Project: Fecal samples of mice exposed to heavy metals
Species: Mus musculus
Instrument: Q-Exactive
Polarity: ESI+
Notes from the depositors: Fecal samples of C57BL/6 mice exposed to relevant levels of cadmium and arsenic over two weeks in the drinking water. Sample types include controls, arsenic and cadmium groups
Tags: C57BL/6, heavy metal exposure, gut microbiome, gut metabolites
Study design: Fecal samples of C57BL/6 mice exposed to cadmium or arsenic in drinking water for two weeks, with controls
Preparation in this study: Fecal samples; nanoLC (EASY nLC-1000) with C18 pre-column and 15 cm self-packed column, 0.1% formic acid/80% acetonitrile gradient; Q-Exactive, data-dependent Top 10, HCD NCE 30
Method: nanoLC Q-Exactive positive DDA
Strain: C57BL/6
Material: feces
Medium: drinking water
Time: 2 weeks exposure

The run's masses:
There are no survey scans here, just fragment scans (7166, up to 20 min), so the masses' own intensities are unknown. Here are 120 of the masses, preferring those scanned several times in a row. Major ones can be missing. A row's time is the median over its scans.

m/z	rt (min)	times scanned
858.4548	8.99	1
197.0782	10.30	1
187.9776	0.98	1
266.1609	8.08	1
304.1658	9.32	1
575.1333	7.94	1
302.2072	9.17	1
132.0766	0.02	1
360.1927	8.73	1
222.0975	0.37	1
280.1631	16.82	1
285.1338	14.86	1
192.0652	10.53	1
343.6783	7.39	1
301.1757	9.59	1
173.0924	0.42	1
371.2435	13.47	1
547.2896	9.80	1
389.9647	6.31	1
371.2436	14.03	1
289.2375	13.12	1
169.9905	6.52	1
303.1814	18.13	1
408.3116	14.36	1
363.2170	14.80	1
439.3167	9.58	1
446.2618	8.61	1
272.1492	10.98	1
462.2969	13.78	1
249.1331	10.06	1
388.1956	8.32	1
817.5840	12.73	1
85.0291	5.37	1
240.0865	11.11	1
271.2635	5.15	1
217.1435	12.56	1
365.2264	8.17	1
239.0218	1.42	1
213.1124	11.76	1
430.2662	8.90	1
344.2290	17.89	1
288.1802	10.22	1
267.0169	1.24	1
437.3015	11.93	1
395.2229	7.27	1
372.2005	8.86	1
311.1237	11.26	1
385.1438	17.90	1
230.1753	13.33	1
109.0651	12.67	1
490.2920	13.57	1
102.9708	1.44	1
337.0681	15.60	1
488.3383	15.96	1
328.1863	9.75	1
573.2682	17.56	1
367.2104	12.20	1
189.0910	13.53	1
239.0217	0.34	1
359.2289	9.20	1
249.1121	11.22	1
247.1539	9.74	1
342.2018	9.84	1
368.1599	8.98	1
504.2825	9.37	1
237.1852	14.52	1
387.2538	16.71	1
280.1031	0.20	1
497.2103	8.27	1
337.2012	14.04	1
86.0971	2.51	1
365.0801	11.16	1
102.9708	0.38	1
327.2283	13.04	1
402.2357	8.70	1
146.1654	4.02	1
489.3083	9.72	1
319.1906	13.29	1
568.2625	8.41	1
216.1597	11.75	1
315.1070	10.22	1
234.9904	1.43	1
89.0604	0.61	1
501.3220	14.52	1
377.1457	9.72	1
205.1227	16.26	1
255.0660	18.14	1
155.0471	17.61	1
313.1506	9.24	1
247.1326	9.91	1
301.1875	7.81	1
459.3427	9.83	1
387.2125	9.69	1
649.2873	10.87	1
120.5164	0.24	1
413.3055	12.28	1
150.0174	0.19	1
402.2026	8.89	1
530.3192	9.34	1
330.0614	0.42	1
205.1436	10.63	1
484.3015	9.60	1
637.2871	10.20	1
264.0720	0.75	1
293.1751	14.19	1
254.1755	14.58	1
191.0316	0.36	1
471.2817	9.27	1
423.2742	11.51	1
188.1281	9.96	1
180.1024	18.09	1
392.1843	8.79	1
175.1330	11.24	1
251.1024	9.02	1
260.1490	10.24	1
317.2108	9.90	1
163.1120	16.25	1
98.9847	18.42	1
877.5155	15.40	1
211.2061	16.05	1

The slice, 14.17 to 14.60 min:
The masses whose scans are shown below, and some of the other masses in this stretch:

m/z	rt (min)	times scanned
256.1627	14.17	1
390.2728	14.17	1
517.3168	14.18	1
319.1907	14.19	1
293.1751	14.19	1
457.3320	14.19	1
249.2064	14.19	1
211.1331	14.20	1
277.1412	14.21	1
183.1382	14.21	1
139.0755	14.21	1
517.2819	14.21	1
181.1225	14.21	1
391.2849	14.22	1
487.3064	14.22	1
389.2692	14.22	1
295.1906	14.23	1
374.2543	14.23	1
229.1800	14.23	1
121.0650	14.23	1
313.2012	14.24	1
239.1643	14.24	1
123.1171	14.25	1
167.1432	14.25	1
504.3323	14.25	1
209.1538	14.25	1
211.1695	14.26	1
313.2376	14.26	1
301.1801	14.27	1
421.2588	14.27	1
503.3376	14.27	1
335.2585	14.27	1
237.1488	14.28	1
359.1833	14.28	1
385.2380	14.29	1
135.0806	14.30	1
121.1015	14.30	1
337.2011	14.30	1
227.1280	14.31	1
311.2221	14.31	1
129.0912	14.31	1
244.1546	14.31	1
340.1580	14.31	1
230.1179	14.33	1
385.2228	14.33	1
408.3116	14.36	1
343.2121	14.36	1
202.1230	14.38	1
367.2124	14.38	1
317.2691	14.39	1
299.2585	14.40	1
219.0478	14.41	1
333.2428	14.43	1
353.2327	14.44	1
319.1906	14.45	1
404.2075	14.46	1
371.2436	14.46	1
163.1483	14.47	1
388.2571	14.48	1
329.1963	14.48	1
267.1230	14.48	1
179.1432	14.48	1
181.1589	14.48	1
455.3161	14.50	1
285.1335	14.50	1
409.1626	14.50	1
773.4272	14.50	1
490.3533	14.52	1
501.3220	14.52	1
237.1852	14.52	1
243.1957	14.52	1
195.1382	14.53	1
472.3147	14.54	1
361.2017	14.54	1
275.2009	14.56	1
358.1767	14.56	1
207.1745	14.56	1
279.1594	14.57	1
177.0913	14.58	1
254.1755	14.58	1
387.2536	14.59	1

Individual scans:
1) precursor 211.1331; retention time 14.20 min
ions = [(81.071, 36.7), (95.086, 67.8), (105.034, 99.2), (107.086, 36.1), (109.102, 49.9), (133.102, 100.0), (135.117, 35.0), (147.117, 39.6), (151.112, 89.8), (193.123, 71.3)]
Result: Ion formula C12H19O3+; adduct and structure open.
Assigned peaks:
  193.123 C12H17O2+ loss of H2O
  151.112 C10H15O+ loss of C2H4O2
  147.117 C11H15+ loss of CH2O2 + H2O
  135.117 C10H15+ loss of C2H4O3
  133.102 C10H13+ loss of C2H6O3
  109.102 C8H13+
  107.086 C8H11+
  105.034 C7H5O+
  95.086 C7H11+
  81.071 C6H9+

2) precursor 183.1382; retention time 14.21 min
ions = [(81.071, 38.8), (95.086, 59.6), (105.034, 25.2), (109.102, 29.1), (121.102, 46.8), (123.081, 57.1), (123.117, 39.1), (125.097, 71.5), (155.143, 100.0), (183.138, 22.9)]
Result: Ion formula C11H19O2+; adduct and structure open.
Assigned peaks:
  183.138 C11H19O2+ precursor
  155.143 C10H19O+ loss of CO
  125.097 C8H13O+ loss of C3H6O
  123.117 C9H15+ loss of C2H4O2
  123.081 C8H11O+ loss of C3H8O
  121.102 C9H13+ loss of C2H6O2
  109.102 C8H13+ loss of C3H6O2
  95.086 C7H11+ loss of C4H8O2
  81.071 C6H9+
Chance of each structure for C11H20O3 [M+H-H2O]+:
  0.32 4-heptanoyl butyric acid, CCCCCCC(=O)CCCC(=O)O
  0.68 none of these

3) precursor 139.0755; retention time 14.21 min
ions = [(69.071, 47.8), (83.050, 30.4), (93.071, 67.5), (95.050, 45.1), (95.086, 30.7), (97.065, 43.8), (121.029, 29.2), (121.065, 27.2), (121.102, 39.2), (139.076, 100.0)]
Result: Ion formula C8H11O2+; adduct and structure open.
Assigned peaks:
  139.076 C8H11O2+ precursor
  121.065 C8H9O+ loss of H2O
  97.065 C6H9O+ loss of C2H2O
  95.086 C7H11+ loss of CO2
  95.050 C6H7O+ loss of C2H4O
  93.071 C7H9+ loss of CH2O2
  83.050 C5H7O+ loss of C3H4O
  69.071 C5H9+ loss of C3H2O2

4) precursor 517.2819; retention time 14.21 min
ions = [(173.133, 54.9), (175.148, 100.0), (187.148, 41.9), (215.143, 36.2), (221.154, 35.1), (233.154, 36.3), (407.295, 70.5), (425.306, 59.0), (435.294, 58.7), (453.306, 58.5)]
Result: Low-mass fragments fit 173.133 C13H17+.

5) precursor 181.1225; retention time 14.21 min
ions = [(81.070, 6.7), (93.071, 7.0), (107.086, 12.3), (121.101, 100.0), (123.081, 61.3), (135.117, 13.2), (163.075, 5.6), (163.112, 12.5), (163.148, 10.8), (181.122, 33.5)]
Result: Ion formula C11H17O2+; adduct and structure open.
Assigned peaks:
  181.122 C11H17O2+ precursor
  163.112 C11H15O+ loss of H2O
  135.117 C10H15+ loss of CH2O2
  123.081 C8H11O+ loss of C3H6O
  121.101 C9H13+ loss of C2H4O2
  107.086 C8H11+ loss of C3H6O2
  93.071 C7H9+ loss of C4H8O2
  81.070 C6H9+

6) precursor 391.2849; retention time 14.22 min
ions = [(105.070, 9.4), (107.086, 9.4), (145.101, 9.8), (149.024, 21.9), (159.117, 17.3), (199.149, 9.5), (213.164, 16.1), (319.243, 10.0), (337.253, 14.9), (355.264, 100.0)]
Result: cholic acid, C24H40O5, [M+H-H2O]+, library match (level 2). SMILES CC(CCC(=O)O)C1CCC2C3C(O)CC4CC(O)CCC4(C)C3CC(O)C12C Alternative with the same formula: 1,3,12-Trihydroxycholan-24-oic acid (CC(CCC(=O)O)C1CCC2C3CCC4CC(O)CC(O)C4(C)C3CC(O)C12C).
Assigned peaks:
  355.264 C24H35O2+ loss of 2 H2O
  337.253 C24H33O+ loss of 3 H2O
  319.243 C24H31+
  213.164 C16H21+
  199.149 C15H19+
  159.117 C12H15+
  149.024 C8H5O3+
  145.101 C11H13+
  107.086 C8H11+
  105.070 C8H9+

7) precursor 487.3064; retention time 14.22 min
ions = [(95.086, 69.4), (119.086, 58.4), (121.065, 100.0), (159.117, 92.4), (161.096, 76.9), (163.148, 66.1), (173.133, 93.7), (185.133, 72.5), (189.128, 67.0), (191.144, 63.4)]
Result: Ion formula C29H43O6+; adduct and structure open.
Assigned peaks:
  191.144 C13H19O+
  189.128 C13H17O+
  185.133 C14H17+
  173.133 C13H17+
  163.148 C12H19+
  161.096 C11H13O+
  159.117 C12H15+
  121.065 C8H9O+
  119.086 C9H11+
  95.086 C7H11+

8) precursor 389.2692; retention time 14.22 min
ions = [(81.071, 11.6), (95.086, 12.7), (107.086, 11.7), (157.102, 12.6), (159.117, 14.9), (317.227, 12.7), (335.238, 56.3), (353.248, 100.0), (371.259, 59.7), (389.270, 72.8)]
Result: Ion formula C24H37O4+; adduct and structure open. Likely class: Steroids and steroid derivatives.
Assigned peaks:
  389.270 C24H37O4+ precursor
  371.259 C24H35O3+ loss of H2O
  353.248 C24H33O2+ loss of 2 H2O
  335.238 C24H31O+ loss of 3 H2O
  317.227 C24H29+
  159.117 C12H15+
  157.102 C12H13+
  107.086 C8H11+
  95.086 C7H11+
  81.071 C6H9+

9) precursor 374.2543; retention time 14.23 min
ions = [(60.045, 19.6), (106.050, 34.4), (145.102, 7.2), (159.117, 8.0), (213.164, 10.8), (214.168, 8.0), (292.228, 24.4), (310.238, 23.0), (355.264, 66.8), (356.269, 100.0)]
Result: Tentative composition C19H36NO6+. This ion alone may not settle the call. Some main peaks are unassigned, so the spectrum may be mixed.

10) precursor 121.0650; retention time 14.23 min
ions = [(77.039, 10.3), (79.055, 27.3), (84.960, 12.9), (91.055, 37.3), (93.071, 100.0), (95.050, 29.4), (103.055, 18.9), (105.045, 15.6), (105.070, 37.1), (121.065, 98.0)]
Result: Ion formula C8H9O+; adduct and structure open.
Assigned peaks:
  121.065 C8H9O+ precursor
  103.055 C8H7+ loss of H2O
  95.050 C6H7O+ loss of C2H2
  93.071 C7H9+ loss of CO
  91.055 C7H7+ loss of CH2O
  79.055 C6H7+ loss of C2H2O
  77.039 C6H5+ loss of C2H4O

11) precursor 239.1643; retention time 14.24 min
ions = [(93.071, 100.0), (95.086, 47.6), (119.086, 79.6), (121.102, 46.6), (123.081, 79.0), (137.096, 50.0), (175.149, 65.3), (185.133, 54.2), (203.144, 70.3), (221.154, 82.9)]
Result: Ion formula C14H23O3+; adduct and structure open.
Assigned peaks:
  221.154 C14H21O2+ loss of H2O
  203.144 C14H19O+ loss of 2 H2O
  185.133 C14H17+ loss of 3 H2O
  175.149 C13H19+ loss of CH2O2 + H2O
  137.096 C9H13O+
  123.081 C8H11O+
  121.102 C9H13+
  119.086 C9H11+
  95.086 C7H11+
  93.071 C7H9+

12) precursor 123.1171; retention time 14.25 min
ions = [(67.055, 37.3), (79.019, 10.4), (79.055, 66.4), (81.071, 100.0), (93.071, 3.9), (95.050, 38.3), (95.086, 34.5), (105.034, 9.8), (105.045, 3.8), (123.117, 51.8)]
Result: Ion formula C9H15+; adduct and structure open. May be an in-source fragment.
Assigned peaks:
  123.117 C9H15+ precursor
  95.086 C7H11+ loss of C2H4
  81.071 C6H9+ loss of C3H6
  79.055 C6H7+ loss of C3H8
  67.055 C5H7+ loss of C4H8

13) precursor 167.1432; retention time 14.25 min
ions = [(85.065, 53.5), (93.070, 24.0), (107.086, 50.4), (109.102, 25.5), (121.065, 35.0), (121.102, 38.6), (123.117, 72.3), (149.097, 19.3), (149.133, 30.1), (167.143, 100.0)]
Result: Ion formula C11H19O+; adduct and structure open.
Assigned peaks:
  167.143 C11H19O+ precursor
  149.133 C11H17+ loss of H2O
  123.117 C9H15+ loss of C2H4O
  121.102 C9H13+ loss of C2H6O
  109.102 C8H13+ loss of C3H6O
  107.086 C8H11+ loss of C3H8O
  93.070 C7H9+ loss of C4H10O
  85.065 C5H9O+ loss of C6H10
Chance of each structure for C11H18O [M+H]+:
  0.24 2,6,6-Trimethyl-1-cyclohexene-1-acetaldehyde, CC1=C(CC=O)C(C)(C)CCC1
  0.76 none of these

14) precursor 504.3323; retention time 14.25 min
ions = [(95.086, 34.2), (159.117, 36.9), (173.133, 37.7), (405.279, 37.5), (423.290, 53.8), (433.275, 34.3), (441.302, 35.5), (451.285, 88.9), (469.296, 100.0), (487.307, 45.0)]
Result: Ion formula C29H46NO6+; adduct and structure open.
Assigned peaks:
  487.307 C29H43O6+ loss of NH3
  469.296 C29H41O5+ loss of H2O + NH3
  451.285 C29H39O4+ loss of 2 H2O + NH3
  441.302 C28H41O4+ loss of CH5NO2
  433.275 C29H37O3+
  423.290 C28H39O3+
  405.279 C28H37O2+
  173.133 C13H17+
  159.117 C12H15+
  95.086 C7H11+

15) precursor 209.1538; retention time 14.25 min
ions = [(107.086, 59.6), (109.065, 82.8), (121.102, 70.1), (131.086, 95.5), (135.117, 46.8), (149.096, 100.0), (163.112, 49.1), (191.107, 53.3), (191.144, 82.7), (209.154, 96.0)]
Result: Ion formula C13H21O2+; adduct and structure open.
Assigned peaks:
  209.154 C13H21O2+ precursor
  191.144 C13H19O+ loss of H2O
  163.112 C11H15O+ loss of C2H6O
  149.096 C10H13O+ loss of C3H8O
  135.117 C10H15+ loss of C3H6O2
  131.086 C10H11+
  121.102 C9H13+ loss of C4H8O2
  109.065 C7H9O+
  107.086 C8H11+

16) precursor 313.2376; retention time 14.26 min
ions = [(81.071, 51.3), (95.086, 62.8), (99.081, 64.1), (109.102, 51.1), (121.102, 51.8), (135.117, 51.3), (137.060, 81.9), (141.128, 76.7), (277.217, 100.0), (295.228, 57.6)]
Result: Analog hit: FA 18:2;O3 | [M+H-H2O]+ | delta +2.0157 | +H2. That gives C18H33O4+. Treat the relationship as a lead only.
Assigned peaks:
  295.228 C18H31O3+ loss of H2O
  277.217 C18H29O2+ loss of 2 H2O
  135.117 C10H15+
  121.102 C9H13+
  109.102 C8H13+
  99.081 C6H11O+
  95.086 C7H11+
  81.071 C6H9+

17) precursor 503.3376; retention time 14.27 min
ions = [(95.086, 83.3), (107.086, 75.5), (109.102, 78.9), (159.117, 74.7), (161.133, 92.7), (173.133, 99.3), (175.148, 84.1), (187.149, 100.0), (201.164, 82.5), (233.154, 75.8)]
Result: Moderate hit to ilexgeninA, CC1CCC2(C(=O)O)CCC3(C)C(=CCC4C5(C)CCC(O)C(C)(C(=O)O)C5CCC43C)C2C1(C)O; C30H46O6 as [M+H]+. The formula is firmer than the structure.
Assigned peaks:
  201.164 C15H21+
  187.149 C14H19+
  175.148 C13H19+
  173.133 C13H17+
  161.133 C12H17+
  159.117 C12H15+
  109.102 C8H13+
  107.086 C8H11+
  95.086 C7H11+

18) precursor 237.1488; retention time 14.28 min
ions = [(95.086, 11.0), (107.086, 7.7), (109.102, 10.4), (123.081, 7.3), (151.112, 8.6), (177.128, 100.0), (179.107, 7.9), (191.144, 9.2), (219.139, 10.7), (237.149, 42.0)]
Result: Ion formula C14H21O3+; adduct and structure open.
Assigned peaks:
  237.149 C14H21O3+ precursor
  219.139 C14H19O2+ loss of H2O
  191.144 C13H19O+ loss of CH2O2
  179.107 C11H15O2+ loss of C3H6O
  177.128 C12H17O+ loss of C2H4O2
  151.112 C10H15O+ loss of C4H6O2
  123.081 C8H11O+
  109.102 C8H13+
  107.086 C8H11+
  95.086 C7H11+

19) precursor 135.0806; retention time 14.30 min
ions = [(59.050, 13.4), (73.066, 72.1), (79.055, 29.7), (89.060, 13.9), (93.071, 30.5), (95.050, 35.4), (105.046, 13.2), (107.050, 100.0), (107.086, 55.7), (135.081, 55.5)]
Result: Ion formula C9H11O+; adduct and structure open.
Assigned peaks:
  135.081 C9H11O+ precursor
  107.086 C8H11+ loss of CO
  107.050 C7H7O+ loss of C2H4
  95.050 C6H7O+ loss of C3H4
  93.071 C7H9+ loss of C2H2O
  79.055 C6H7+ loss of C3H4O
  59.050 C3H7O+ loss of C6H4

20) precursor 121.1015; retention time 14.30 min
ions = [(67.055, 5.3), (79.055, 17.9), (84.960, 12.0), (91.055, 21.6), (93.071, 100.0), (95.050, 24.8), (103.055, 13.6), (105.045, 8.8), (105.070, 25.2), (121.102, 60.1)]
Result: Ion formula C9H13+; adduct and structure open.
Assigned peaks:
  121.102 C9H13+ precursor
  105.070 C8H9+ loss of CH4
  93.071 C7H9+ loss of C2H4
  91.055 C7H7+ loss of C2H6
  79.055 C6H7+ loss of C3H6
  67.055 C5H7+ loss of C4H6
Chance of each structure for C9H14O [M+H-H2O]+:
  0.06 2-methylocta-3,5,7-trien-2-ol, C=CC=CC=CC(C)(C)O
  0.06 nona-3,5,7-trien-2-ol, CC=CC=CC=CC(C)O
  0.04 2,6-dimethylhept-5-en-3-yn-2-ol, CC(C)=CC#CC(C)(C)O
  0.84 none of these

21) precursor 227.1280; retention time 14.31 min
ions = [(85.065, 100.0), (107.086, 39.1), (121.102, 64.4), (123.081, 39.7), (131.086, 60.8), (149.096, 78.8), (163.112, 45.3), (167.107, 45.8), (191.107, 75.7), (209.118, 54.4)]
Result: Ion formula C12H19O4+; adduct and structure open. Likely class: Fatty Acyls.
Assigned peaks:
  209.118 C12H17O3+ loss of H2O
  191.107 C12H15O2+ loss of 2 H2O
  167.107 C10H15O2+ loss of C2H4O2
  163.112 C11H15O+ loss of CH2O2 + H2O
  149.096 C10H13O+ loss of C2H6O3
  131.086 C10H11+
  123.081 C8H11O+
  121.102 C9H13+
  107.086 C8H11+
  85.065 C5H9O+

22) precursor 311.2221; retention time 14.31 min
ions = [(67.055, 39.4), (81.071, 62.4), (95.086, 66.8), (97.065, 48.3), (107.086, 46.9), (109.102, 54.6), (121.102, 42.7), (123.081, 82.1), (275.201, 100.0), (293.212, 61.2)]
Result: Ion formula C18H31O4+; adduct and structure open.
Assigned peaks:
  293.212 C18H29O3+ loss of H2O
  275.201 C18H27O2+ loss of 2 H2O
  123.081 C8H11O+
  121.102 C9H13+
  109.102 C8H13+
  107.086 C8H11+
  97.065 C6H9O+
  95.086 C7H11+
  81.071 C6H9+
  67.055 C5H7+

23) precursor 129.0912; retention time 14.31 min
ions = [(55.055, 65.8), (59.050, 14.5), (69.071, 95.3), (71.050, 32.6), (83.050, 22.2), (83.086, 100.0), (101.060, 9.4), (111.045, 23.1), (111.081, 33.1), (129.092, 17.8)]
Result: Ion C7H13O2+, likely [M+H]+ of C7H12O2; structure open.
Assigned peaks:
  129.092 C7H13O2+ precursor
  111.081 C7H11O+ loss of H2O
  101.060 C5H9O2+ loss of C2H4
  83.086 C6H11+ loss of CH2O2
  83.050 C5H7O+ loss of C2H6O
  71.050 C4H7O+ loss of C3H6O
  69.071 C5H9+ loss of C2H4O2
  59.050 C3H7O+ loss of C4H6O
  55.055 C4H7+ loss of C3H6O2

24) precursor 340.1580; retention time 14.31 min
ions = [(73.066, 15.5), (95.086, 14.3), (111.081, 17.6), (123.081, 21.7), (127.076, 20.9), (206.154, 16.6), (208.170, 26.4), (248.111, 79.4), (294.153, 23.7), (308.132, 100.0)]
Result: Ion C17H26NO4S+, likely [M+H]+ of C17H25NO4S; structure open.
Assigned peaks:
  308.132 C16H22NO3S+ loss of CH4O
  294.153 C16H24NO2S+ loss of CH2O2
  248.111 C14H18NOS+ loss of C3H8O3
  208.170 C13H22NO+
  206.154 C13H20NO+
  127.076 C7H11O2+
  123.081 C8H11O+
  111.081 C7H11O+
  95.086 C7H11+
  73.066 C4H9O+
Chance of each structure for C17H25NO4S [M+H]+:
  0.24 CCc1cccc(C)c1N(C(=O)CSCC(=O)O)C(C)COC (in silico)
  0.76 none of these

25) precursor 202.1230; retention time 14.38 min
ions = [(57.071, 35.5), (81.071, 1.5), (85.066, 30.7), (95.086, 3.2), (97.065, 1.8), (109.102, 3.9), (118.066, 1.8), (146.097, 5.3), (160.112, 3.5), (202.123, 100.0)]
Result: Ion C13H16NO+, likely [M+H]+ of C13H15NO; structure open.
Assigned peaks:
  202.123 C13H16NO+ precursor
  160.112 C11H14N+ loss of C2H2O
  146.097 C10H12N+ loss of C3H4O
  118.066 C8H8N+ loss of C5H8O
  109.102 C8H13+ loss of C5H3NO
  97.065 C6H9O+
  95.086 C7H11+
  85.066 C5H9O+
  81.071 C6H9+
  57.071 C4H9+

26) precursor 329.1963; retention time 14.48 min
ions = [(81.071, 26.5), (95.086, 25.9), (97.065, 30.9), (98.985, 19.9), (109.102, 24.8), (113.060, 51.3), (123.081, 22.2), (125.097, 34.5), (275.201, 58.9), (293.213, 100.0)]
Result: Tentative composition C17H29O6+. This ion alone may not settle the call.
Assigned peaks:
  125.097 C8H13O+
  123.081 C8H11O+
  113.060 C6H9O2+
  109.102 C8H13+
  97.065 C6H9O+
  95.086 C7H11+
  81.071 C6H9+

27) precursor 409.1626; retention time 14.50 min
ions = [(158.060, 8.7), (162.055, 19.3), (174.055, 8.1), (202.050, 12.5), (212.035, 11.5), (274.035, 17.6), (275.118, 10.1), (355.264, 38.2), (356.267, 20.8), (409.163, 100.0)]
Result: Tentative composition C22H26NaO6+. This scan alone may not settle the call. Some main peaks are unassigned, so the spectrum may be mixed.

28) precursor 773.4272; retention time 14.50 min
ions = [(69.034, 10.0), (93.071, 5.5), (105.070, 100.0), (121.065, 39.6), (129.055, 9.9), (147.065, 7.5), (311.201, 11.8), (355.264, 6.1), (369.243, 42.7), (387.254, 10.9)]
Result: Low-mass fragments fit 105.070 C8H9+, 93.071 C7H9+, 69.034 C4H5O+.

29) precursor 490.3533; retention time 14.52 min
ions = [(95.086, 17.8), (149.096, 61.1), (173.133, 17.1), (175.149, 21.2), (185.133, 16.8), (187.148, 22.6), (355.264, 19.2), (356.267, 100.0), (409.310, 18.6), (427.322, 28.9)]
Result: Ion C29H48NO5+, likely [M+NH4]+ of C29H44O5; structure open.
Assigned peaks:
  427.322 C28H43O3+ loss of CH5NO2
  409.310 C28H41O2+
  355.264 C24H35O2+
  187.148 C14H19+
  185.133 C14H17+
  175.149 C13H19+
  173.133 C13H17+
  149.096 C10H13O+
  95.086 C7H11+

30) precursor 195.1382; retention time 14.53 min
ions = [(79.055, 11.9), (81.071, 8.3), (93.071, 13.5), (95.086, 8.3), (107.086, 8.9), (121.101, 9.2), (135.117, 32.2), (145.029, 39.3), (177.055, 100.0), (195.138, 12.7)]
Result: Ion formula C12H19O2+; adduct and structure open. May be an in-source fragment. Some main peaks are unassigned, so the spectrum may be mixed.

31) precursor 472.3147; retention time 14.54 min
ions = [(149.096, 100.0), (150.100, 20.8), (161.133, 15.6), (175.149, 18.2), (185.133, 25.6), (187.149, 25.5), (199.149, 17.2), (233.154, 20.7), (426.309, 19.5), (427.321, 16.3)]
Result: Ion formula C29H43O5+; adduct and structure open. What was isolated is the M+1 isotope of that ion.

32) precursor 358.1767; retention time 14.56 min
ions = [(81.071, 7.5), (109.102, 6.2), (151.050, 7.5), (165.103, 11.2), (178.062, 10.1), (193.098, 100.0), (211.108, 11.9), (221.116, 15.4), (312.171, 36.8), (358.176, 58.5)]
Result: Ion C19H24N3O4+, likely [M+H]+ of C19H23N3O4; structure open. Likely class: Carboxylic acids and derivatives.
Assigned peaks:
  358.176 C19H24N3O4+ precursor
  312.171 C18H22N3O2+ loss of CH2O2
  221.116 C11H15N3O2+•
  211.108 C10H15N2O3+
  193.098 C10H13N2O2+
  178.062 C8H8N3O2+
  165.103 C9H13N2O+
  151.050 C7H7N2O2+
  109.102 C8H13+
  81.071 C6H9+

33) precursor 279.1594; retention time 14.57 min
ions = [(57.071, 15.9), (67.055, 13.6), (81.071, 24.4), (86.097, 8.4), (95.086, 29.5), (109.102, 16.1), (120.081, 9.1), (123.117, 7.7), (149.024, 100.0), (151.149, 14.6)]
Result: Tentatively Dibutyl phthalate, CCCCOC(=O)c1ccccc1C(=O)OCCCC or a related isomer (C16H22O4, [M+H]+). Likely class: Benzene and substituted derivatives.
Assigned peaks:
  151.149 C11H19+
  149.024 C8H5O3+
  123.117 C9H15+
  109.102 C8H13+
  95.086 C7H11+
  81.071 C6H9+
  67.055 C5H7+
  57.071 C4H9+

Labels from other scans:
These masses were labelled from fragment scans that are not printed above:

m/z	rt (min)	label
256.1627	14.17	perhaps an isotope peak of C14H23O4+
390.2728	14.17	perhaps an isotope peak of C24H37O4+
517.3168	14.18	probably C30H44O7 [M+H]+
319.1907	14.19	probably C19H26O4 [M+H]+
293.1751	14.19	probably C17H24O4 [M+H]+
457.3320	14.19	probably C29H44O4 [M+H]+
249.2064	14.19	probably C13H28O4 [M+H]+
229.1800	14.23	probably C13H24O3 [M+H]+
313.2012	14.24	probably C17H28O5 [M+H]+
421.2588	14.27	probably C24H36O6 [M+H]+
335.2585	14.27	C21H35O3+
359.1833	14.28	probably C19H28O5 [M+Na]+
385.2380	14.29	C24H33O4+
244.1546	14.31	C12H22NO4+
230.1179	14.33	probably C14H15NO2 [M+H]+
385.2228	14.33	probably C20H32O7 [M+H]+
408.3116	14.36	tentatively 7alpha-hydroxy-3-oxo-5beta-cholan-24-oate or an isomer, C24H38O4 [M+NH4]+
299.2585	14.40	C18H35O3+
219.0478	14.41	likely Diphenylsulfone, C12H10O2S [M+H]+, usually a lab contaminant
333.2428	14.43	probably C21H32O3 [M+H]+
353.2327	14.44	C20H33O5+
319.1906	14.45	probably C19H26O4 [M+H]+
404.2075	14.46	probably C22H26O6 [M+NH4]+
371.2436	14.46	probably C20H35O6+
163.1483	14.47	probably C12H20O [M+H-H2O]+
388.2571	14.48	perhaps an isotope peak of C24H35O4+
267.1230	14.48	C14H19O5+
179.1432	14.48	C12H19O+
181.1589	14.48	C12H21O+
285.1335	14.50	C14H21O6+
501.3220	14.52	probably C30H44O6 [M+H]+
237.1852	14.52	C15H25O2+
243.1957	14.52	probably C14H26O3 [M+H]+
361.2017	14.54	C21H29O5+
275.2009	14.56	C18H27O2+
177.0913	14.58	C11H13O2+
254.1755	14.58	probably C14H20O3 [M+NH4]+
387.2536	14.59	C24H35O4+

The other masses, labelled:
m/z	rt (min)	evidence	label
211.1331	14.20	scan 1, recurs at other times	C12H19O3+ (perhaps background, or a peak's tail)
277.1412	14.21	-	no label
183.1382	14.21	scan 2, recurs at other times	C11H19O2+ (perhaps background, or a peak's tail)
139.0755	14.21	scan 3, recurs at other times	C8H11O2+ (perhaps background, or a peak's tail)
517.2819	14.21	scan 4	no label
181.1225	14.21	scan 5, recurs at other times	C11H17O2+ (perhaps background, or a peak's tail)
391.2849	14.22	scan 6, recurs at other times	putatively cholic acid or an isomer, C24H40O5 [M+H-H2O]+ (perhaps background, or a peak's tail)
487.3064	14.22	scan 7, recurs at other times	C29H43O6+ (perhaps background, or a peak's tail)
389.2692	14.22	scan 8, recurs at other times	C24H37O4+ (perhaps background, or a peak's tail)
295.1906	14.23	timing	probably [M+H-H2O]+ of the molecule that gives 313.2012 (C17H28O5)
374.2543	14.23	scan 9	tentatively C19H36NO6+ (the spectrum may be mixed)
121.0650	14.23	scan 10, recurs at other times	C8H9O+ (perhaps background, or a peak's tail)
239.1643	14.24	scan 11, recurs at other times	C14H23O3+ (perhaps background, or a peak's tail)
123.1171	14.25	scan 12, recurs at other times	C9H15+ (perhaps background, or a peak's tail)
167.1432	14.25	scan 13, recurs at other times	C11H19O+ (perhaps background, or a peak's tail)
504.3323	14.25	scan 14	C29H46NO6+
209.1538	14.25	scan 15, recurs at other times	C13H21O2+ (perhaps background, or a peak's tail)
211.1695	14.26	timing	probably [M+H-H2O]+ of the molecule that gives 229.1800 (C13H24O3)
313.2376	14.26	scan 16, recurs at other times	C18H33O4+ (perhaps background, or a peak's tail)
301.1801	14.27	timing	probably [M+H-H2O]+ of the molecule that gives 319.1907 (C19H26O4)
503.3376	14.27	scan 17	tentatively ilexgeninA or an isomer, C30H46O6 [M+H]+
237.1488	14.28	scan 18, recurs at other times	C14H21O3+ (perhaps background, or a peak's tail)
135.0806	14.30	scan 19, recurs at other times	C9H11O+ (perhaps background, or a peak's tail)
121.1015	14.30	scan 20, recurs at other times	C9H13+ (perhaps background, or a peak's tail)
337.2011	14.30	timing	probably [M+H]+ of the molecule that gives 359.1833 (C19H28O5)
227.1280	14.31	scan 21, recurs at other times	C12H19O4+ (perhaps background, or a peak's tail)
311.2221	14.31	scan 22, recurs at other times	C18H31O4+ (perhaps background, or a peak's tail)
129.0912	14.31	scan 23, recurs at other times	probably C7H12O2 [M+H]+ (perhaps background, or a peak's tail)
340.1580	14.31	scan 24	probably C17H25NO4S [M+H]+
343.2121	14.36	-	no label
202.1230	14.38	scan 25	probably C13H15NO [M+H]+
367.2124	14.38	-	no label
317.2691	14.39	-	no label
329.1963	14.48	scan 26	tentatively C17H29O6+
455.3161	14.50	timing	probably [M+H-H2O]+ of the molecule that gives 490.3533 (C29H44O5)
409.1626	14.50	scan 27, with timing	probably [M+Na]+ of the molecule that gives 404.2075 (C22H26O6)
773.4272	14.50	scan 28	no label
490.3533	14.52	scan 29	probably C29H44O5 [M+NH4]+
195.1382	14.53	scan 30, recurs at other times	probably C12H19O2+ (the spectrum may be mixed) (perhaps background, or a peak's tail)
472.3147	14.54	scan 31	perhaps an isotope peak of C29H43O5+
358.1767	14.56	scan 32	probably C19H23N3O4 [M+H]+
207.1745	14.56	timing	probably [M+H-2H2O]+ of the molecule that gives 243.1957 (C14H26O3)
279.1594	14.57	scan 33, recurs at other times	tentatively Dibutyl phthalate or an isomer, C16H22O4 [M+H]+, usually a lab contaminant (perhaps background, or a peak's tail)

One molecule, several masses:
- At 14.19 min, 2 masses probably come from one molecule, C19H26O4: 319.1907 [M+H]+ and 301.1801 [M+H-H2O]+.
- At 14.23 min, 2 masses probably come from one molecule, C13H24O3: 229.1800 [M+H]+ and 211.1695 [M+H-H2O]+.
- At 14.24 min, 2 masses probably come from one molecule, C17H28O5: 313.2012 [M+H]+ and 295.1906 [M+H-H2O]+.
- At 14.28 min, 2 masses probably come from one molecule, C19H28O5: 359.1833 [M+Na]+ and 337.2011 [M+H]+.
- At 14.46 min, 2 masses probably come from one molecule, C22H26O6: 404.2075 [M+NH4]+ and 409.1626 [M+Na]+.
- At 14.52 min, 2 masses probably come from one molecule, C29H44O5: 490.3533 [M+NH4]+ and 455.3161 [M+H-H2O]+.
- At 14.52 min, 2 masses probably come from one molecule, C14H26O3: 243.1957 [M+H]+ and 207.1745 [M+H-2H2O]+.